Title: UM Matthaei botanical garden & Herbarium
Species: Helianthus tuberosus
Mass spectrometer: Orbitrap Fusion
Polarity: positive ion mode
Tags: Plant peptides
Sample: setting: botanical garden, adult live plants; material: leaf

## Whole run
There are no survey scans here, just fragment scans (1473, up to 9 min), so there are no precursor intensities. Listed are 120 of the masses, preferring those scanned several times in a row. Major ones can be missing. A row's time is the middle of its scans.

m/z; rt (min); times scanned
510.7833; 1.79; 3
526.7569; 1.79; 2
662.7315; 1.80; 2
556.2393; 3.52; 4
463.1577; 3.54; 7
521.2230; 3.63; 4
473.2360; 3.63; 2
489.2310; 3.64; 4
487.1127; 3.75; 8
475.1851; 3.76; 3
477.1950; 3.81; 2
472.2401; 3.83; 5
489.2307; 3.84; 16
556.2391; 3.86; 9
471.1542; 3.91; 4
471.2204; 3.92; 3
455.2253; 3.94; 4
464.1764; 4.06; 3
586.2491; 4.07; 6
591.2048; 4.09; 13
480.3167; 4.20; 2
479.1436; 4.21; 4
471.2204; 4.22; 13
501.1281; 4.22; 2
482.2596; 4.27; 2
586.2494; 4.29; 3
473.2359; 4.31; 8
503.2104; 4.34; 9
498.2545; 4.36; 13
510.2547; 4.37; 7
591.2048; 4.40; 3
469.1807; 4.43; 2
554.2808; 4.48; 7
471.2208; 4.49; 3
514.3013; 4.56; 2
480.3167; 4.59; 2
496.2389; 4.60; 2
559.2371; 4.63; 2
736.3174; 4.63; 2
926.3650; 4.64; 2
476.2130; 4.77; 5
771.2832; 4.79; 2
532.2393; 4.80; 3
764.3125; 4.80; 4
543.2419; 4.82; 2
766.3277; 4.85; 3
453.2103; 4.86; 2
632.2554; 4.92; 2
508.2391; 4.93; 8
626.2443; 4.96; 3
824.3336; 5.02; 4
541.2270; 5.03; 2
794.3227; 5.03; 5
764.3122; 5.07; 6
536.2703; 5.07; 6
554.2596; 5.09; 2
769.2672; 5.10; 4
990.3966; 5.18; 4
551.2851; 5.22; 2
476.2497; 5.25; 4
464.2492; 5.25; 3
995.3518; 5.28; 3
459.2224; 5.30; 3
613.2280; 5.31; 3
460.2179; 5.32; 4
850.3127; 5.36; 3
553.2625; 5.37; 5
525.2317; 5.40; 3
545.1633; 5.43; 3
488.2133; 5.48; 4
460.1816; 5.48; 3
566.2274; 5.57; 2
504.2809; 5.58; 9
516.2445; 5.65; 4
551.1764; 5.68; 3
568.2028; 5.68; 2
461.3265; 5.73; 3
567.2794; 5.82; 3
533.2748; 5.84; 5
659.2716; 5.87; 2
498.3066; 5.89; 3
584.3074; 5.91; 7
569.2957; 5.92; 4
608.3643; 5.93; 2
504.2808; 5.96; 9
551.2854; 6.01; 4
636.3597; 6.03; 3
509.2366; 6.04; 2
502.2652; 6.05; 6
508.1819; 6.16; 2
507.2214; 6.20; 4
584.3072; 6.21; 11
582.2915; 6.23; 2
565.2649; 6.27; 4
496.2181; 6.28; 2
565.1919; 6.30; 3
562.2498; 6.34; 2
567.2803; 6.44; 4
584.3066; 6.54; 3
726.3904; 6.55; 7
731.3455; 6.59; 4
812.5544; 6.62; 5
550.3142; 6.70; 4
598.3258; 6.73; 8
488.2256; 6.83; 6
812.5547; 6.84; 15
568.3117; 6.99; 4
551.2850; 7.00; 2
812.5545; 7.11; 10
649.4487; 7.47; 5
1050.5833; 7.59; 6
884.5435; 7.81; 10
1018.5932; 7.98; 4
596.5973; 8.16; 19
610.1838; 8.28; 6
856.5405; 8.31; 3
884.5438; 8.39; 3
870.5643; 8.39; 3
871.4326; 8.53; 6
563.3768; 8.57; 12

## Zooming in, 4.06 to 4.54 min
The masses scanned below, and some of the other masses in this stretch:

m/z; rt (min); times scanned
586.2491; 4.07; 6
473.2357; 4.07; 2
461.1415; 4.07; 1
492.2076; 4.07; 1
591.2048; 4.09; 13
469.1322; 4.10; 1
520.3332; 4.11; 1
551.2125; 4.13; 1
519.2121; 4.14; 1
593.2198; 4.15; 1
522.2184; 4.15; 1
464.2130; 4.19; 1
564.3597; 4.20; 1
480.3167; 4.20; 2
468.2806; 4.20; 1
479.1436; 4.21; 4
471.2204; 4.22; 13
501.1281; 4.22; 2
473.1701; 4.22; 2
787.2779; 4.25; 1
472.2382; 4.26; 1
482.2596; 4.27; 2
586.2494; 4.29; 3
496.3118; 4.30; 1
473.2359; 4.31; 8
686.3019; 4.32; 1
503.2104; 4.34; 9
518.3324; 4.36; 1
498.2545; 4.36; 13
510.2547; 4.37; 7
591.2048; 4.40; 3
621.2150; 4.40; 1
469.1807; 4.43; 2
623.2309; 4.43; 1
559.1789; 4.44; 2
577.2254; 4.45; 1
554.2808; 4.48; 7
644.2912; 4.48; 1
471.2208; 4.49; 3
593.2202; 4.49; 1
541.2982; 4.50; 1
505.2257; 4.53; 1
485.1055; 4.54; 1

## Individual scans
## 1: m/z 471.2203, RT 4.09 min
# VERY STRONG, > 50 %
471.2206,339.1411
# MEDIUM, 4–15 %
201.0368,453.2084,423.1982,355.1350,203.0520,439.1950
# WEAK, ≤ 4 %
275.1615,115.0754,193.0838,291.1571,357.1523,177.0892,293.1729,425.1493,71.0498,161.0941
Likely formula C21H36O10 ([M+Na]+, ion C21H36NaO10+).
Peak assignments:
- 115.0754 C6H11O2+
- 193.0838 C9H14NaO3+
- 201.0368 C6H10NaO6+
- 203.0520 C6H12NaO6+
- 275.1615 C15H24NaO3+
- 291.1571 C15H24NaO4+
- 339.1411 C15H24NaO7+
- 355.1350 C15H24NaO8+
- 423.1982 C20H32NaO8+
- 439.1950 C20H32NaO9+
- 453.2084 C21H34NaO9+
- 471.2206 C21H36NaO10+ (precursor)

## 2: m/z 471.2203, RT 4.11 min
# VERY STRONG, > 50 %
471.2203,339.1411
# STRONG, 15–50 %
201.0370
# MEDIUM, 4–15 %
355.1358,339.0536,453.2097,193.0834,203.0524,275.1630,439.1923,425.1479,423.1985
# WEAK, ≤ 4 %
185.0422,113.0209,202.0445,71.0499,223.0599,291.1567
Likely formula C21H36O10 ([M+Na]+, ion C21H36NaO10+).
Peak assignments:
- 71.0499 C4H7O+
- 113.0209 C3H6NaO3+
- 185.0422 C6H10NaO5+
- 193.0834 C9H14NaO3+
- 201.0370 C6H10NaO6+
- 203.0524 C6H12NaO6+
- 223.0599 C11H11O5+
- 275.1630 C15H24NaO3+
- 291.1567 C15H24NaO4+
- 339.1411 C15H24NaO7+
- 355.1358 C15H24NaO8+
- 423.1985 C20H32NaO8+
- 439.1923 C20H32NaO9+
- 453.2097 C21H34NaO9+
- 471.2203 C21H36NaO10+ (precursor)

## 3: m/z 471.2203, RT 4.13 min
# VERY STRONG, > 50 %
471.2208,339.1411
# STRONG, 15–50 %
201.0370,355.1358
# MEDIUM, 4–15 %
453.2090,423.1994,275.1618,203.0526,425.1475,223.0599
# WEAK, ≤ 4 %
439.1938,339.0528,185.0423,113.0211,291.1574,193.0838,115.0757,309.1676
Likely formula C21H36O10 ([M+Na]+, ion C21H36NaO10+).
Peak assignments:
- 113.0211 C3H6NaO3+
- 115.0757 C6H11O2+
- 185.0423 C6H10NaO5+
- 193.0838 C9H14NaO3+
- 201.0370 C6H10NaO6+
- 203.0526 C6H12NaO6+
- 223.0599 C11H11O5+
- 275.1618 C15H24NaO3+
- 291.1574 C15H24NaO4+
- 309.1676 C15H26NaO5+
- 339.1411 C15H24NaO7+
- 355.1358 C15H24NaO8+
- 423.1994 C20H32NaO8+
- 439.1938 C20H32NaO9+
- 453.2090 C21H34NaO9+
- 471.2208 C21H36NaO10+ (precursor)

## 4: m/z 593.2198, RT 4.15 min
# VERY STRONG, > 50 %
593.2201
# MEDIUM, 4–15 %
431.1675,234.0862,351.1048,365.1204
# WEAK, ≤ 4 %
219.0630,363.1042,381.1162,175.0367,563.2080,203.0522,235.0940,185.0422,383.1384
Likely formula C27H38O13 ([M+Na]+, ion C27H38NaO13+).
Peak assignments:
- 175.0367 C8H8NaO3+
- 185.0422 C6H10NaO5+
- 203.0522 C6H12NaO6+
- 219.0630 C10H12NaO4+
- 234.0862 C11H15NaO4+•
- 235.0940 C11H16NaO4+
- 351.1048 C15H20NaO8+
- 363.1042 C16H20NaO8+
- 365.1204 C16H22NaO8+
- 381.1162 C16H22NaO9+
- 431.1675 C21H28NaO8+
- 563.2080 C26H36NaO12+
- 593.2201 C27H38NaO13+ (precursor)
Candidates for C27H38O13 [M+Na]+, with the chance of each:
- 0.43 COc1cc(C(O)C(CO)Oc2c(OC)cc(CCCO)cc2OC)ccc1OC1OC(CO)C(O)C(O)C1O
- 0.57 not listed

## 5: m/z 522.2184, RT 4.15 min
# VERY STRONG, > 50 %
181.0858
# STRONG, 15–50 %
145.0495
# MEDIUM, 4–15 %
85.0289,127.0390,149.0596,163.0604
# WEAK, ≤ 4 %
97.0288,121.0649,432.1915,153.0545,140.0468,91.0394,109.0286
[M+NH4]+ of C22H32O13; a weak lead is C=CCc1cc(OC)c(OC2OC(CO)C(O)C(O)C2O)c(OC2OC(CO)C(O)C(O)C2O)c1 or something close to it. Likely class: Organooxygen compounds.
Peak assignments:
- 85.0289 C4H5O2+
- 127.0390 C6H7O3+
- 145.0495 C6H9O4+
- 149.0596 C9H9O2+
- 163.0604 C6H11O5+
- 181.0858 C10H13O3+

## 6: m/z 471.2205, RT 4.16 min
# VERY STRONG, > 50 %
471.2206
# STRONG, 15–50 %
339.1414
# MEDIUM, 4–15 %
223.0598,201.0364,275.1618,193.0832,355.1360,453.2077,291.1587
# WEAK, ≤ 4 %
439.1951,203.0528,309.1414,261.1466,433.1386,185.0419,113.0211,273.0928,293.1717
Likely formula C21H36O10 ([M+Na]+, ion C21H36NaO10+).
Peak assignments:
- 113.0211 C3H6NaO3+
- 185.0419 C6H10NaO5+
- 193.0832 C9H14NaO3+
- 201.0364 C6H10NaO6+
- 203.0528 C6H12NaO6+
- 223.0598 C11H11O5+
- 261.1466 C14H22NaO3+
- 275.1618 C15H24NaO3+
- 293.1717 C15H26NaO4+
- 339.1414 C15H24NaO7+
- 355.1360 C15H24NaO8+
- 439.1951 C20H32NaO9+
- 471.2206 C21H36NaO10+ (precursor)

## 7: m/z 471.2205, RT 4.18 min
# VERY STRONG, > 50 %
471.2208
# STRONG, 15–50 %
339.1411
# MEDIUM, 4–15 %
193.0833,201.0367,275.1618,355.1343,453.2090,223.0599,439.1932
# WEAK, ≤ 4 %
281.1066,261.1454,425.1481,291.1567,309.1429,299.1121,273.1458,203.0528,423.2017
Likely formula C21H36O10 ([M+Na]+, ion C21H36NaO10+).
Peak assignments:
- 193.0833 C9H14NaO3+
- 201.0367 C6H10NaO6+
- 203.0528 C6H12NaO6+
- 223.0599 C11H11O5+
- 261.1454 C14H22NaO3+
- 273.1458 C15H22NaO3+
- 275.1618 C15H24NaO3+
- 291.1567 C15H24NaO4+
- 299.1121 C14H19O7+
- 339.1411 C15H24NaO7+
- 439.1932 C20H32NaO9+
- 453.2090 C21H34NaO9+
- 471.2208 C21H36NaO10+ (precursor)

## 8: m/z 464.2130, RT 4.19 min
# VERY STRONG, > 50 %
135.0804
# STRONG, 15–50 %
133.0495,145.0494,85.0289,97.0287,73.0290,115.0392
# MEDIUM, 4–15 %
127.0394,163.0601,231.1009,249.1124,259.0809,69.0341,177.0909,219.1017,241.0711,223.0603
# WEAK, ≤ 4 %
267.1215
[M+NH4]+ of C20H30O11; a weak lead is COc1ccc(CCOC2OC(COC3OC(CO)C(O)C3O)C(O)C(O)C2O)cc1 or something close to it. Likely class: Organooxygen compounds.
Peak assignments:
- 69.0341 C4H5O+
- 73.0290 C3H5O2+
- 85.0289 C4H5O2+
- 97.0287 C5H5O2+
- 115.0392 C5H7O3+
- 127.0394 C6H7O3+
- 133.0495 C5H9O4+
- 135.0804 C9H11O+
- 145.0494 C6H9O4+
- 163.0601 C6H11O5+
- 177.0909 C11H13O2+
- 219.1017 C13H15O3+
- 223.0603 C11H11O5+
- 231.1009 C14H15O3+
- 241.0711 C11H13O6+
- 249.1124 C14H17O4+
- 259.0809 C11H15O7+
Candidates for C20H30O11 [M+NH4]+, with the chance of each:
- 0.36 COc1ccc(CCOC2OC(COC3OC(CO)C(O)C3O)C(O)C(O)C2O)cc1
- 0.04 COc1ccc(CCOC2OC(COC3OCC(O)C(O)C3O)C(O)C(O)C2O)cc1
- 0.60 not listed

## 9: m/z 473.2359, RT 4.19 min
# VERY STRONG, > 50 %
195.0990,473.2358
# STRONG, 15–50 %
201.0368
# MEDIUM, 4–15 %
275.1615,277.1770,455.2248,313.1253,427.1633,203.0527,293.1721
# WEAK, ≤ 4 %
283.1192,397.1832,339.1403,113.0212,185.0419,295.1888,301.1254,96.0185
Likely formula C21H38O10 ([M+Na]+, ion C21H38NaO10+).
Peak assignments:
- 195.0990 C9H16NaO3+
- 201.0368 C6H10NaO6+
- 203.0527 C6H12NaO6+
- 275.1615 C15H24NaO3+
- 277.1770 C15H26NaO3+
- 293.1721 C15H26NaO4+
- 313.1253 C13H22NaO7+
- 455.2248 C21H36NaO9+
- 473.2358 C21H38NaO10+ (precursor)

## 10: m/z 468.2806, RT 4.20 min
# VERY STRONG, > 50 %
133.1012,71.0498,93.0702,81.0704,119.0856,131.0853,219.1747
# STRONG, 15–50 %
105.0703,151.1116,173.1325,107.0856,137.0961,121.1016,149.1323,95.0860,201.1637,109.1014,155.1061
Likely formula C21H38O10 ([M+NH4]+, ion C21H42NO10+).
Peak assignments:
- 71.0498 C4H7O+
- 81.0704 C6H9+
- 93.0702 C7H9+
- 95.0860 C7H11+
- 105.0703 C8H9+
- 107.0856 C8H11+
- 109.1014 C8H13+
- 119.0856 C9H11+
- 121.1016 C9H13+
- 131.0853 C10H11+
- 133.1012 C10H13+
- 137.0961 C9H13O+
- 149.1323 C11H17+
- 151.1116 C10H15O+
- 155.1061 C9H15O2+
- 173.1325 C13H17+
- 201.1637 C15H21+
- 219.1747 C15H23O+

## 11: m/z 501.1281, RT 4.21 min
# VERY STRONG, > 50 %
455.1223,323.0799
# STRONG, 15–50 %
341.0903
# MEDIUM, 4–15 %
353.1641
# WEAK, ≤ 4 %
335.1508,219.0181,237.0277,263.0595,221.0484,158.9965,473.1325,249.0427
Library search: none. Ranked ion formulas (unconfirmed): C19H25N4O10S+ 0.34. Losses from the precursor: CH2O2 to 455.1223.

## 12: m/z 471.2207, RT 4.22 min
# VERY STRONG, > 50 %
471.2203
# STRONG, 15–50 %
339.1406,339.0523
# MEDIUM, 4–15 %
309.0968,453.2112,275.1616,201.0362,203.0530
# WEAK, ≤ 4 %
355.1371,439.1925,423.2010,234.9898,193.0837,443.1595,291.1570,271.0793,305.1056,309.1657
Likely formula C21H36O10 ([M+Na]+, ion C21H36NaO10+).
Peak assignments:
- 193.0837 C9H14NaO3+
- 201.0362 C6H10NaO6+
- 203.0530 C6H12NaO6+
- 271.0793 C10H16NaO7+
- 275.1616 C15H24NaO3+
- 291.1570 C15H24NaO4+
- 339.1406 C15H24NaO7+
- 355.1371 C15H24NaO8+
- 423.2010 C20H32NaO8+
- 439.1925 C20H32NaO9+
- 453.2112 C21H34NaO9+
- 471.2203 C21H36NaO10+ (precursor)

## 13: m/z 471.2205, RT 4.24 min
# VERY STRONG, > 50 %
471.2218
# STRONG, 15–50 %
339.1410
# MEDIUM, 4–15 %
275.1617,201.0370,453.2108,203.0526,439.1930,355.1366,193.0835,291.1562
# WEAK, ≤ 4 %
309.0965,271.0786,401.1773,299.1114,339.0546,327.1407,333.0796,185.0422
Likely formula C21H36O10 ([M+Na]+, ion C21H36NaO10+).
Peak assignments:
- 185.0422 C6H10NaO5+
- 193.0835 C9H14NaO3+
- 201.0370 C6H10NaO6+
- 203.0526 C6H12NaO6+
- 271.0786 C10H16NaO7+
- 275.1617 C15H24NaO3+
- 291.1562 C15H24NaO4+
- 327.1407 C14H24NaO7+
- 333.0796 C11H18NaO10+
- 339.1410 C15H24NaO7+
- 355.1366 C15H24NaO8+
- 401.1773 C17H30NaO9+
- 439.1930 C20H32NaO9+
- 453.2108 C21H34NaO9+
- 471.2218 C21H36NaO10+ (precursor)

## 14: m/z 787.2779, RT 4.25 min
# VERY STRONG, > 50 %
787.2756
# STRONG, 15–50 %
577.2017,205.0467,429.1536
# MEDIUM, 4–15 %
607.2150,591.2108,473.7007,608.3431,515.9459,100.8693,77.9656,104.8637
Ion formula C37H48NaO17+; adduct and structure open. This scan alone may not settle the call.

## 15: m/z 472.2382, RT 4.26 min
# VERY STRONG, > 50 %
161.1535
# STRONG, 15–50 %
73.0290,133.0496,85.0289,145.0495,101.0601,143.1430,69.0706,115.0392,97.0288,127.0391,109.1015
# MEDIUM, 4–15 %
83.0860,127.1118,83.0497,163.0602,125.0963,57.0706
Ion formula probably C19H38NO12+.
Peak assignments:
- 57.0706 C4H9+
- 69.0706 C5H9+
- 73.0290 C3H5O2+
- 83.0497 C5H7O+
- 83.0860 C6H11+
- 85.0289 C4H5O2+
- 97.0288 C5H5O2+
- 101.0601 C5H9O2+
- 109.1015 C8H13+
- 115.0392 C5H7O3+
- 125.0963 C8H13O+
- 127.0391 C6H7O3+
- 127.1118 C8H15O+
- 133.0496 C5H9O4+
- 143.1430 C9H19O+
- 145.0495 C6H9O4+
- 161.1535 C9H21O2+
- 163.0602 C6H11O5+

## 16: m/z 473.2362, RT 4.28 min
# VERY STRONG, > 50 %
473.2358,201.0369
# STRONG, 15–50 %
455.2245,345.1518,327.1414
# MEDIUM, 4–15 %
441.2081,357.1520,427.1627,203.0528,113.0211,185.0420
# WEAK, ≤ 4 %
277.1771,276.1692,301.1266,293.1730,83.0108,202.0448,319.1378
Likely formula C21H38O10 ([M+Na]+, ion C21H38NaO10+).
Peak assignments:
- 113.0211 C3H6NaO3+
- 185.0420 C6H10NaO5+
- 201.0369 C6H10NaO6+
- 203.0528 C6H12NaO6+
- 277.1771 C15H26NaO3+
- 327.1414 C14H24NaO7+
- 345.1518 C14H26NaO8+
- 357.1520 C15H26NaO8+
- 441.2081 C20H34NaO9+
- 455.2245 C21H36NaO9+
- 473.2358 C21H38NaO10+ (precursor)

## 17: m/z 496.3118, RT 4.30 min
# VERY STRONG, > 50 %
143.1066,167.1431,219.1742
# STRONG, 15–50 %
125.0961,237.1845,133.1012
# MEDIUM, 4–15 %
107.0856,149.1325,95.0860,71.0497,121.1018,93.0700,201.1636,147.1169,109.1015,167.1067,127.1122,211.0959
Ion formula probably C23H46NO10+. This ion alone may not settle the call.
Peak assignments:
- 71.0497 C4H7O+
- 93.0700 C7H9+
- 95.0860 C7H11+
- 107.0856 C8H11+
- 109.1015 C8H13+
- 121.1018 C9H13+
- 125.0961 C8H13O+
- 127.1122 C8H15O+
- 133.1012 C10H13+
- 143.1066 C8H15O2+
- 147.1169 C11H15+
- 149.1325 C11H17+
- 167.1067 C10H15O2+
- 167.1431 C11H19O+
- 201.1636 C15H21+
- 211.0959 C11H15O4+
- 219.1742 C15H23O+
- 237.1845 C15H25O2+

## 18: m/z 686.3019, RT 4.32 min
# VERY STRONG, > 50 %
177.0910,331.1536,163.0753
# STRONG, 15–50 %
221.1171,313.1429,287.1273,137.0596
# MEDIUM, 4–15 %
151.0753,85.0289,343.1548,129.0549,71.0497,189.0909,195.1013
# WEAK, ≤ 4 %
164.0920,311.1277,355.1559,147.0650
Likely formula C32H44O15 ([M+NH4]+, ion C32H48NO15+). Likely class: 2-arylbenzofuran flavonoids.
Peak assignments:
- 71.0497 C4H7O+
- 85.0289 C4H5O2+
- 129.0549 C6H9O3+
- 137.0596 C8H9O2+
- 151.0753 C9H11O2+
- 163.0753 C10H11O2+
- 177.0910 C11H13O2+
- 189.0909 C12H13O2+
- 195.1013 C11H15O3+
- 221.1171 C13H17O3+
- 287.1273 C17H19O4+
- 313.1429 C19H21O4+
- 331.1536 C19H23O5+
- 343.1548 C20H23O5+
Candidates for C32H44O15 [M+NH4]+, with the chance of each:
- 0.18 COc1cc(C2Oc3c(OC)cc(CCCO)cc3C2COC2OC(COC3OC(C)C(O)C(O)C3O)C(O)C(O)C2O)ccc1O
- 0.14 COc1cc(C2Oc3c(OC)cc(CCCOC4OC(CO)C(O)C(O)C4O)cc3C2COC2OC(C)C(O)C(O)C2O)ccc1O
- 0.06 COc1cc(C2Oc3c(OC)cc(CCCO)cc3C2COC2OC(CO)C(O)C(O)C2O)ccc1OC1OC(C)C(O)C(O)C1O (in silico)
- 0.62 not listed

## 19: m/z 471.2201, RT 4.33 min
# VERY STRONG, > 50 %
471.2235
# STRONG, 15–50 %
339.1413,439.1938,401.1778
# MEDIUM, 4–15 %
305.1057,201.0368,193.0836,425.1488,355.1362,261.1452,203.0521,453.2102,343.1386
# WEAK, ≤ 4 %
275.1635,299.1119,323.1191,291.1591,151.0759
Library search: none. Formula: undetermined. Losses from the precursor: H2O to 453.2102, CH4O to 439.1938. Fragments with one fitting formula: 151.0759 C9H11O2+.

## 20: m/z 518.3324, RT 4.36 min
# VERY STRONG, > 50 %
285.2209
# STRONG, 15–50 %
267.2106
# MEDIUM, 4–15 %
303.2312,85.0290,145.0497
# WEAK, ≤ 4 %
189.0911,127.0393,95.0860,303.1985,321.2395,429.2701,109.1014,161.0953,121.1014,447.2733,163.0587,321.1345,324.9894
Likely formula C26H44O9 ([M+NH4]+, ion C26H48NO9+). Some main peaks are unassigned, so the spectrum may be mixed.

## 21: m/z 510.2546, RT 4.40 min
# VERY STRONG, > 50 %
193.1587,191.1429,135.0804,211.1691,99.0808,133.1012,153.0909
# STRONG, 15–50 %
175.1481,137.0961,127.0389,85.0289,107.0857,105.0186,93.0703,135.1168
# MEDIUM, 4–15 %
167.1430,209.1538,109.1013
Likely formula C22H36O12 ([M+NH4]+, ion C22H40NO12+).
Peak assignments:
- 85.0289 C4H5O2+
- 93.0703 C7H9+
- 99.0808 C6H11O+
- 105.0186 C3H5O4+
- 107.0857 C8H11+
- 109.1013 C8H13+
- 127.0389 C6H7O3+
- 133.1012 C10H13+
- 135.0804 C9H11O+
- 135.1168 C10H15+
- 137.0961 C9H13O+
- 153.0909 C9H13O2+
- 167.1430 C11H19O+
- 175.1481 C13H19+
- 191.1429 C13H19O+
- 193.1587 C13H21O+
- 209.1538 C13H21O2+
- 211.1691 C13H23O2+

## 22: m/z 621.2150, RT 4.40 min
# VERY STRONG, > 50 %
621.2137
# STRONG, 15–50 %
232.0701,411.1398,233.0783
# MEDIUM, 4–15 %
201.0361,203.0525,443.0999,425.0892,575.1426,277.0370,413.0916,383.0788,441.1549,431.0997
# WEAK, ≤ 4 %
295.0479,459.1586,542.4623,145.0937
Likely formula C28H38O14 ([M+Na]+, ion C28H38NaO14+).
Peak assignments:
- 201.0361 C6H10NaO6+
- 203.0525 C6H12NaO6+
- 232.0701 C11H13NaO4+•
- 233.0783 C11H14NaO4+
- 383.0788 C11H20NaO13+
- 411.1398 C21H24NaO7+
- 425.0892 C13H22NaO14+
- 621.2137 C28H38NaO14+ (precursor)
Candidates for C28H38O14 [M+Na]+, with the chance of each:
- 0.13 COc1cc(C(OC2OC(CO)C(O)C(O)C2O)C(CO)Oc2c(OC)cc(C=CCO)cc2OC)cc(OC)c1O
- 0.12 COc1cc(C(O)C(COC2OC(CO)C(O)C(O)C2O)Oc2c(OC)cc(CC=CO)cc2OC)cc(OC)c1O
- 0.75 not listed

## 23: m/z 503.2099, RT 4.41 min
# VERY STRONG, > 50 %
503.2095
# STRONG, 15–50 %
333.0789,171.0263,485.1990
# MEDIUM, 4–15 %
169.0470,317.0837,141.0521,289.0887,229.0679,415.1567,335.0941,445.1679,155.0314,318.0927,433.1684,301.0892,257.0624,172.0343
Likely formula C21H36O12 ([M+Na]+, ion C21H36NaO12+).
Peak assignments:
- 141.0521 C5H10NaO3+
- 155.0314 C5H8NaO4+
- 169.0470 C6H10NaO4+
- 171.0263 C5H8NaO5+
- 229.0679 C8H14NaO6+
- 257.0624 C9H14NaO7+
- 289.0887 C10H18NaO8+
- 301.0892 C11H18NaO8+
- 317.0837 C11H18NaO9+
- 333.0789 C11H18NaO10+
- 335.0941 C11H20NaO10+
- 415.1567 C17H28NaO10+
- 433.1684 C17H30NaO11+
- 445.1679 C18H30NaO11+
- 485.1990 C21H34NaO11+
- 503.2095 C21H36NaO12+ (precursor)

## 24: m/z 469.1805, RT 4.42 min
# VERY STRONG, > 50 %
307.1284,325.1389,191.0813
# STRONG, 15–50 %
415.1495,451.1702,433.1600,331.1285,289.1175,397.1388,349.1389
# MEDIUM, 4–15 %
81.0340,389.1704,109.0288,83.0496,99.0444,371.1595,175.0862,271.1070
Ion formula probably C21H29N2O10+.
Peak assignments:
- 81.0340 C5H5O+
- 83.0496 C5H7O+
- 99.0444 C5H7O2+
- 109.0288 C6H5O2+
- 175.0862 C10H11N2O+
- 191.0813 C10H11N2O2+
- 271.1070 C15H15N2O3+
- 289.1175 C15H17N2O4+
- 307.1284 C15H19N2O5+
- 325.1389 C15H21N2O6+
- 331.1285 C17H19N2O5+
- 349.1389 C17H21N2O6+
- 371.1595 C20H23N2O5+
- 389.1704 C20H25N2O6+
- 397.1388 C21H21N2O6+
- 415.1495 C21H23N2O7+
- 433.1600 C21H25N2O8+
- 451.1702 C21H27N2O9+

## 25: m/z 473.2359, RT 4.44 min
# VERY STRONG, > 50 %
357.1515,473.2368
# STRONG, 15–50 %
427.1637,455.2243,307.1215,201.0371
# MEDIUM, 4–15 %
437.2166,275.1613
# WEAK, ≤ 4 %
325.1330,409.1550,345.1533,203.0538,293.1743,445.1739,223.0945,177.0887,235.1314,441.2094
Likely formula C21H38O10 ([M+Na]+, ion C21H38NaO10+).
Peak assignments:
- 201.0371 C6H10NaO6+
- 275.1613 C15H24NaO3+
- 357.1515 C15H26NaO8+
- 455.2243 C21H36NaO9+
- 473.2368 C21H38NaO10+ (precursor)

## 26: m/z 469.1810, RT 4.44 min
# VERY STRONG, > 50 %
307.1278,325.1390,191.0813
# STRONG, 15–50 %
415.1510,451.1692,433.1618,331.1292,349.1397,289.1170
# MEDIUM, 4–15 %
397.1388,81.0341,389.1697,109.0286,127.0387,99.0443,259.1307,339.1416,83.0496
Ion formula probably C21H29N2O10+.
Peak assignments:
- 81.0341 C5H5O+
- 83.0496 C5H7O+
- 99.0443 C5H7O2+
- 109.0286 C6H5O2+
- 127.0387 C6H7O3+
- 191.0813 C10H11N2O2+
- 289.1170 C12H19NO7+•
- 307.1278 C15H19N2O5+
- 325.1390 C15H21N2O6+
- 331.1292 C17H19N2O5+
- 349.1397 C17H21N2O6+
- 389.1697 C20H25N2O6+
- 397.1388 C21H21N2O6+
- 415.1510 C21H23N2O7+
- 433.1618 C21H25N2O8+

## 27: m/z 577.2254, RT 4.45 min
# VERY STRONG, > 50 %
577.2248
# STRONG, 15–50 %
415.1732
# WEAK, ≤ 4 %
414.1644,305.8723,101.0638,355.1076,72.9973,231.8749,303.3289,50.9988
Ion formula probably C27H38NaO12+.
Peak assignments:
- 414.1644 C21H27NaO7+•
- 415.1732 C21H28NaO7+
- 577.2248 C27H38NaO12+ (precursor)

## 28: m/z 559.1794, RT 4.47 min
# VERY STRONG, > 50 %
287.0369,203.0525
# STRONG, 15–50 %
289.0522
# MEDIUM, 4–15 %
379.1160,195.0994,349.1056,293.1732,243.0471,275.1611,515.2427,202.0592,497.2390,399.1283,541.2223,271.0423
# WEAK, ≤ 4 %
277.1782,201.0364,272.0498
Ion formula probably C26H32NaO12+.
Peak assignments:
- 195.0994 C9H16NaO3+
- 203.0525 C6H12NaO6+
- 243.0471 C8H12NaO7+
- 271.0423 C9H12NaO8+
- 275.1611 C15H24NaO3+
- 287.0369 C9H12NaO9+
- 289.0522 C9H14NaO9+
- 293.1732 C15H26NaO4+
- 349.1056 C19H18NaO5+
- 379.1160 C20H20NaO6+
- 399.1283 C18H23O10+

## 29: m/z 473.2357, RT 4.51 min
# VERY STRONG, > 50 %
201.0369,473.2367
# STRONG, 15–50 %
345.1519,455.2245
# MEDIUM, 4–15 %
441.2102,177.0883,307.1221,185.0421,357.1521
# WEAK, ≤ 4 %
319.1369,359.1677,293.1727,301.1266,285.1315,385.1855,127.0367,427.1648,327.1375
Ion formula probably C21H38NaO10+.
Peak assignments:
- 177.0883 C9H14NaO2+
- 185.0421 C6H10NaO5+
- 201.0369 C6H10NaO6+
- 345.1519 C14H26NaO8+
- 357.1521 C15H26NaO8+
- 441.2102 C20H34NaO9+
- 455.2245 C21H36NaO9+
- 473.2367 C21H38NaO10+ (precursor)

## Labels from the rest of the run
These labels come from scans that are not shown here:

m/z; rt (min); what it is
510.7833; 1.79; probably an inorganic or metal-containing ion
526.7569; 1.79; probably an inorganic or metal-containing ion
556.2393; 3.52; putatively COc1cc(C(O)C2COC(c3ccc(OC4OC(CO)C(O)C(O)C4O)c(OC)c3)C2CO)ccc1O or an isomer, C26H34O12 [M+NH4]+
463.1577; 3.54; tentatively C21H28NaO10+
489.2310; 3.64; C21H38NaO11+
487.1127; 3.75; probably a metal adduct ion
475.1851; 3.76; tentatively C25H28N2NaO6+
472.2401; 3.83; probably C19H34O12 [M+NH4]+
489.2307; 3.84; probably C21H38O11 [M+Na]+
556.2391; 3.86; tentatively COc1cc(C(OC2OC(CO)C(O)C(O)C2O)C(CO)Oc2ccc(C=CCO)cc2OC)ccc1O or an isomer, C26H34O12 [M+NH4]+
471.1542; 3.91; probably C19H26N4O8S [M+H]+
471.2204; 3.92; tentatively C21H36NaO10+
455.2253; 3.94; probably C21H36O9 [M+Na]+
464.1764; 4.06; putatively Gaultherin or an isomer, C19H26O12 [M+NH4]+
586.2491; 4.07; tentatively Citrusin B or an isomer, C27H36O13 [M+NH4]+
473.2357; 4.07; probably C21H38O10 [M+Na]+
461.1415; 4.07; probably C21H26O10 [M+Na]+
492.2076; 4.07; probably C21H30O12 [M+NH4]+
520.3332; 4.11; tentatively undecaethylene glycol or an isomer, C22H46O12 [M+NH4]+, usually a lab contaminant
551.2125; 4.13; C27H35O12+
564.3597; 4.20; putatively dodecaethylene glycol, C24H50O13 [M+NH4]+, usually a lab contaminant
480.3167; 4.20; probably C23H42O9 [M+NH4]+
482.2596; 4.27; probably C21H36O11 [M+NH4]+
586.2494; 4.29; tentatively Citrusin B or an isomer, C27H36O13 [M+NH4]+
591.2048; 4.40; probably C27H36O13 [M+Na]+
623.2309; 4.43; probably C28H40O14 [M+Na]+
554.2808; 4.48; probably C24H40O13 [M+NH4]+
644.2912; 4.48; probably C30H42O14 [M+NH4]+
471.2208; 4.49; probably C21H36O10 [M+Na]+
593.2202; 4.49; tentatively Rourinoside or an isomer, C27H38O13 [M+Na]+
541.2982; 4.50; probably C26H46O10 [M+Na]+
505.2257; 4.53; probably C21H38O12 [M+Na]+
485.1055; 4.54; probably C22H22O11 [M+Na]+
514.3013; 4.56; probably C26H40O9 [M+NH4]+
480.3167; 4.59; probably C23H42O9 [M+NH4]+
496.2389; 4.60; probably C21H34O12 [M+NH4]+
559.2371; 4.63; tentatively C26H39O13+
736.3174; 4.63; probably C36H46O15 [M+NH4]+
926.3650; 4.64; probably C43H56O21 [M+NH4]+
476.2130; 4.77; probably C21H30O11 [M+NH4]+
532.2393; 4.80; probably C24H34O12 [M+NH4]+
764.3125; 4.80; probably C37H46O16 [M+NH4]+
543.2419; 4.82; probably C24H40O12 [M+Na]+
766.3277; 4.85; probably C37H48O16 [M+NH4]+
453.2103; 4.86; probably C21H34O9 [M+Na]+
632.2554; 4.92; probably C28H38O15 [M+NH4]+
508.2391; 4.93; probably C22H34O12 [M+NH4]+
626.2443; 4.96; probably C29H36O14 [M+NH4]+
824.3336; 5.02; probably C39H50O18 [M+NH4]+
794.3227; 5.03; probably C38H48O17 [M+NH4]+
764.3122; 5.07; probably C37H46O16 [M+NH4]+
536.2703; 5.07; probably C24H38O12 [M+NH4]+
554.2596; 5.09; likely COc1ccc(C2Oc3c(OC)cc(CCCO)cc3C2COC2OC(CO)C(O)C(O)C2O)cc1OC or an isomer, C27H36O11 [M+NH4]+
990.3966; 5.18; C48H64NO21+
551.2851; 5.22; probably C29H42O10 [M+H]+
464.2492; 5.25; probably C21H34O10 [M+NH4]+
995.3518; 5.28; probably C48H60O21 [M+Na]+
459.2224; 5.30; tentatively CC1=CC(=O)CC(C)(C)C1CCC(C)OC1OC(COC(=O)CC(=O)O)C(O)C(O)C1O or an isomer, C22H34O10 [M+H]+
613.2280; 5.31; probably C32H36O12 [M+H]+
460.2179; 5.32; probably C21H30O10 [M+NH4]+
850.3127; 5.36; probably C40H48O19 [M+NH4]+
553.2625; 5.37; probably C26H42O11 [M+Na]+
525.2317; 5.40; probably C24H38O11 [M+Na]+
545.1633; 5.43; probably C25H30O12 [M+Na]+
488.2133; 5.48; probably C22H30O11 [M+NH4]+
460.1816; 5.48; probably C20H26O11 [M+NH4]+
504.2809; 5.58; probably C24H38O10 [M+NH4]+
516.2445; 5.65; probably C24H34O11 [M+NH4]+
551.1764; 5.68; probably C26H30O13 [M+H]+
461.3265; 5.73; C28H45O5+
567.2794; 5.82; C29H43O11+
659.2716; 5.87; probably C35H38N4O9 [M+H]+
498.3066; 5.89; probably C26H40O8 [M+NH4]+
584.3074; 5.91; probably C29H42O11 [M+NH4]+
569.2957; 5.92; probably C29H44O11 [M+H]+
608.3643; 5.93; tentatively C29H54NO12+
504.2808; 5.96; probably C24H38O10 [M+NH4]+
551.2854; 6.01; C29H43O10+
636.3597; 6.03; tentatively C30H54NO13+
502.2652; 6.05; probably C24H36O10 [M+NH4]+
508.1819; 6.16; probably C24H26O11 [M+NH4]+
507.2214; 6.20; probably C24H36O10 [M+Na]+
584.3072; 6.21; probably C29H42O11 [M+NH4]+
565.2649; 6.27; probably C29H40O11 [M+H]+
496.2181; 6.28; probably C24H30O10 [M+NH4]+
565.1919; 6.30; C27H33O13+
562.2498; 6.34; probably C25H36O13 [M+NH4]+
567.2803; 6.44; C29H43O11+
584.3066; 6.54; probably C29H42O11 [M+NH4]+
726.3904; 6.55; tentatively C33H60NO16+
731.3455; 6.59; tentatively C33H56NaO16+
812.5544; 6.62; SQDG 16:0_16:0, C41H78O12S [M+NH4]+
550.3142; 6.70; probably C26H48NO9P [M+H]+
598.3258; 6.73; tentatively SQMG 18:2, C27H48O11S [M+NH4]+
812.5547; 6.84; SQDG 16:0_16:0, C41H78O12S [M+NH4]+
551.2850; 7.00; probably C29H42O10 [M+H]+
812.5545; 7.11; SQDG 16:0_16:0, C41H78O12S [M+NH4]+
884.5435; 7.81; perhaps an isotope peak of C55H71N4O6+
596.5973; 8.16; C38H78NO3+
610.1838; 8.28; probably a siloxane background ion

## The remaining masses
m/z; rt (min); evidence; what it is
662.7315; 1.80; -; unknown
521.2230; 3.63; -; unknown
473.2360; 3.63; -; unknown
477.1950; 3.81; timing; probably [M+Na]+ of the molecule that gives 472.2401 (C19H34O12)
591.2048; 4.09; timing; probably [M+Na]+ of the molecule that gives 586.2491 (tentatively Citrusin B or an isomer)
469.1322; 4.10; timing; probably [M+Na]+ of the molecule that gives 464.1764 (putatively Gaultherin or an isomer)
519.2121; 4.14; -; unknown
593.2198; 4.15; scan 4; probably C27H38O13 [M+Na]+
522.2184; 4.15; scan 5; tentatively C=CCc1cc(OC)c(OC2OC(CO)C(O)C(O)C2O)c(OC2OC(CO)C(O)C(O)C2O)c1 or an isomer, C22H32O13 [M+NH4]+
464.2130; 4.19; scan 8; tentatively COc1ccc(CCOC2OC(COC3OC(CO)C(O)C3O)C(O)C(O)C2O)cc1 or an isomer, C20H30O11 [M+NH4]+
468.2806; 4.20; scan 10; probably C21H38O10 [M+NH4]+
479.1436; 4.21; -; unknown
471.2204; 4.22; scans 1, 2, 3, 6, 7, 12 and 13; probably C21H36O10 [M+Na]+
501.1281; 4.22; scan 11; unknown
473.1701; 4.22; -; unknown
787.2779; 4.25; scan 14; probably C37H48NaO17+
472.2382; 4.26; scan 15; tentatively C19H38NO12+
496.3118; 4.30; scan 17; tentatively C23H46NO10+
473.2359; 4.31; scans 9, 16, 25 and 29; probably C21H38O10 [M+Na]+
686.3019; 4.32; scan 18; probably C32H44O15 [M+NH4]+
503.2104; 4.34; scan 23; probably C21H36O12 [M+Na]+
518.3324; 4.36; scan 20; probably C26H44O9 [M+NH4]+ (the spectrum may be mixed)
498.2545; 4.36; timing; probably [M+NH4]+ of the molecule that gives 503.2104 (C21H36O12)
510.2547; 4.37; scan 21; probably C22H36O12 [M+NH4]+
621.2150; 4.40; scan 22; probably C28H38O14 [M+Na]+
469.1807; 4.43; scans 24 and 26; tentatively C21H29N2O10+
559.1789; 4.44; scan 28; tentatively C26H32NaO12+
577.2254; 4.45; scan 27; tentatively C27H38NaO12+
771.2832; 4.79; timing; probably [M+Na]+ of the molecule that gives 766.3277 (C37H48O16)
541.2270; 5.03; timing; probably [M+Na]+ of the molecule that gives 536.2703 (C24H38O12)
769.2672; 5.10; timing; probably [M+Na]+ of the molecule that gives 764.3122 (C37H46O16)
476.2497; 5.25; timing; probably [M+NH4]+ of the molecule that gives 459.2224 (C22H34O10)
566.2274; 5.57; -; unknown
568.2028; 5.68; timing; probably [M+NH4]+ of the molecule that gives 551.1764 (C26H30O13)
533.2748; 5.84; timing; probably [M+H-2H2O]+ of the molecule that gives 569.2957 (C29H44O11)
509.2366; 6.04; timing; probably [M+Na]+ of the molecule that gives 504.2808 (C24H38O10)
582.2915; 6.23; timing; probably [M+NH4]+ of the molecule that gives 565.2649 (C29H40O11)
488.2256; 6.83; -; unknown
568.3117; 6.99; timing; probably [M+NH4]+ of the molecule that gives 551.2850 (C29H42O10)
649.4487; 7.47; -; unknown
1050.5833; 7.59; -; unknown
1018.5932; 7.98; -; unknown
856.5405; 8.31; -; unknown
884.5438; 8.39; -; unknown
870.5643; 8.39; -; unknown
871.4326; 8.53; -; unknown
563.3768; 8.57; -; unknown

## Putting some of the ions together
- At 3.83 min, 2 masses probably come from one molecule, C19H34O12: 472.2401 [M+NH4]+ and 477.1950 [M+Na]+.
- At 4.06 min, 2 masses probably come from one molecule, putatively Gaultherin or an isomer (C19H26O12): 464.1764 [M+NH4]+ and 469.1322 [M+Na]+.
- At 4.07 min, 2 masses probably come from one molecule, tentatively Citrusin B or an isomer (C27H36O13): 586.2491 [M+NH4]+ and 591.2048 [M+Na]+.
- At 4.34 min, 2 masses probably come from one molecule, C21H36O12: 503.2104 [M+Na]+ and 498.2545 [M+NH4]+.
- At 4.85 min, 2 masses probably come from one molecule, C37H48O16: 766.3277 [M+NH4]+ and 771.2832 [M+Na]+.
- At 5.07 min, 2 masses probably come from one molecule, C37H46O16: 764.3122 [M+NH4]+ and 769.2672 [M+Na]+.
- At 5.07 min, 2 masses probably come from one molecule, C24H38O12: 536.2703 [M+NH4]+ and 541.2270 [M+Na]+.
- At 5.30 min, 2 masses probably come from one molecule, tentatively CC1=CC(=O)CC(C)(C)C1CCC(C)OC1OC(COC(=O)CC(=O)O)C(O)C(O)C1O or an isomer (C22H34O10): 459.2224 [M+H]+ and 476.2497 [M+NH4]+.
- At 5.68 min, 2 masses probably come from one molecule, C26H30O13: 551.1764 [M+H]+ and 568.2028 [M+NH4]+.
- At 5.92 min, 2 masses probably come from one molecule, C29H44O11: 569.2957 [M+H]+ and 533.2748 [M+H-2H2O]+.
- At 5.96 min, 2 masses probably come from one molecule, C24H38O10: 504.2808 [M+NH4]+ and 509.2366 [M+Na]+.
- At 6.27 min, 2 masses probably come from one molecule, C29H40O11: 565.2649 [M+H]+ and 582.2915 [M+NH4]+.
- At 7.00 min, 2 masses probably come from one molecule, C29H42O10: 551.2850 [M+H]+ and 568.3117 [M+NH4]+.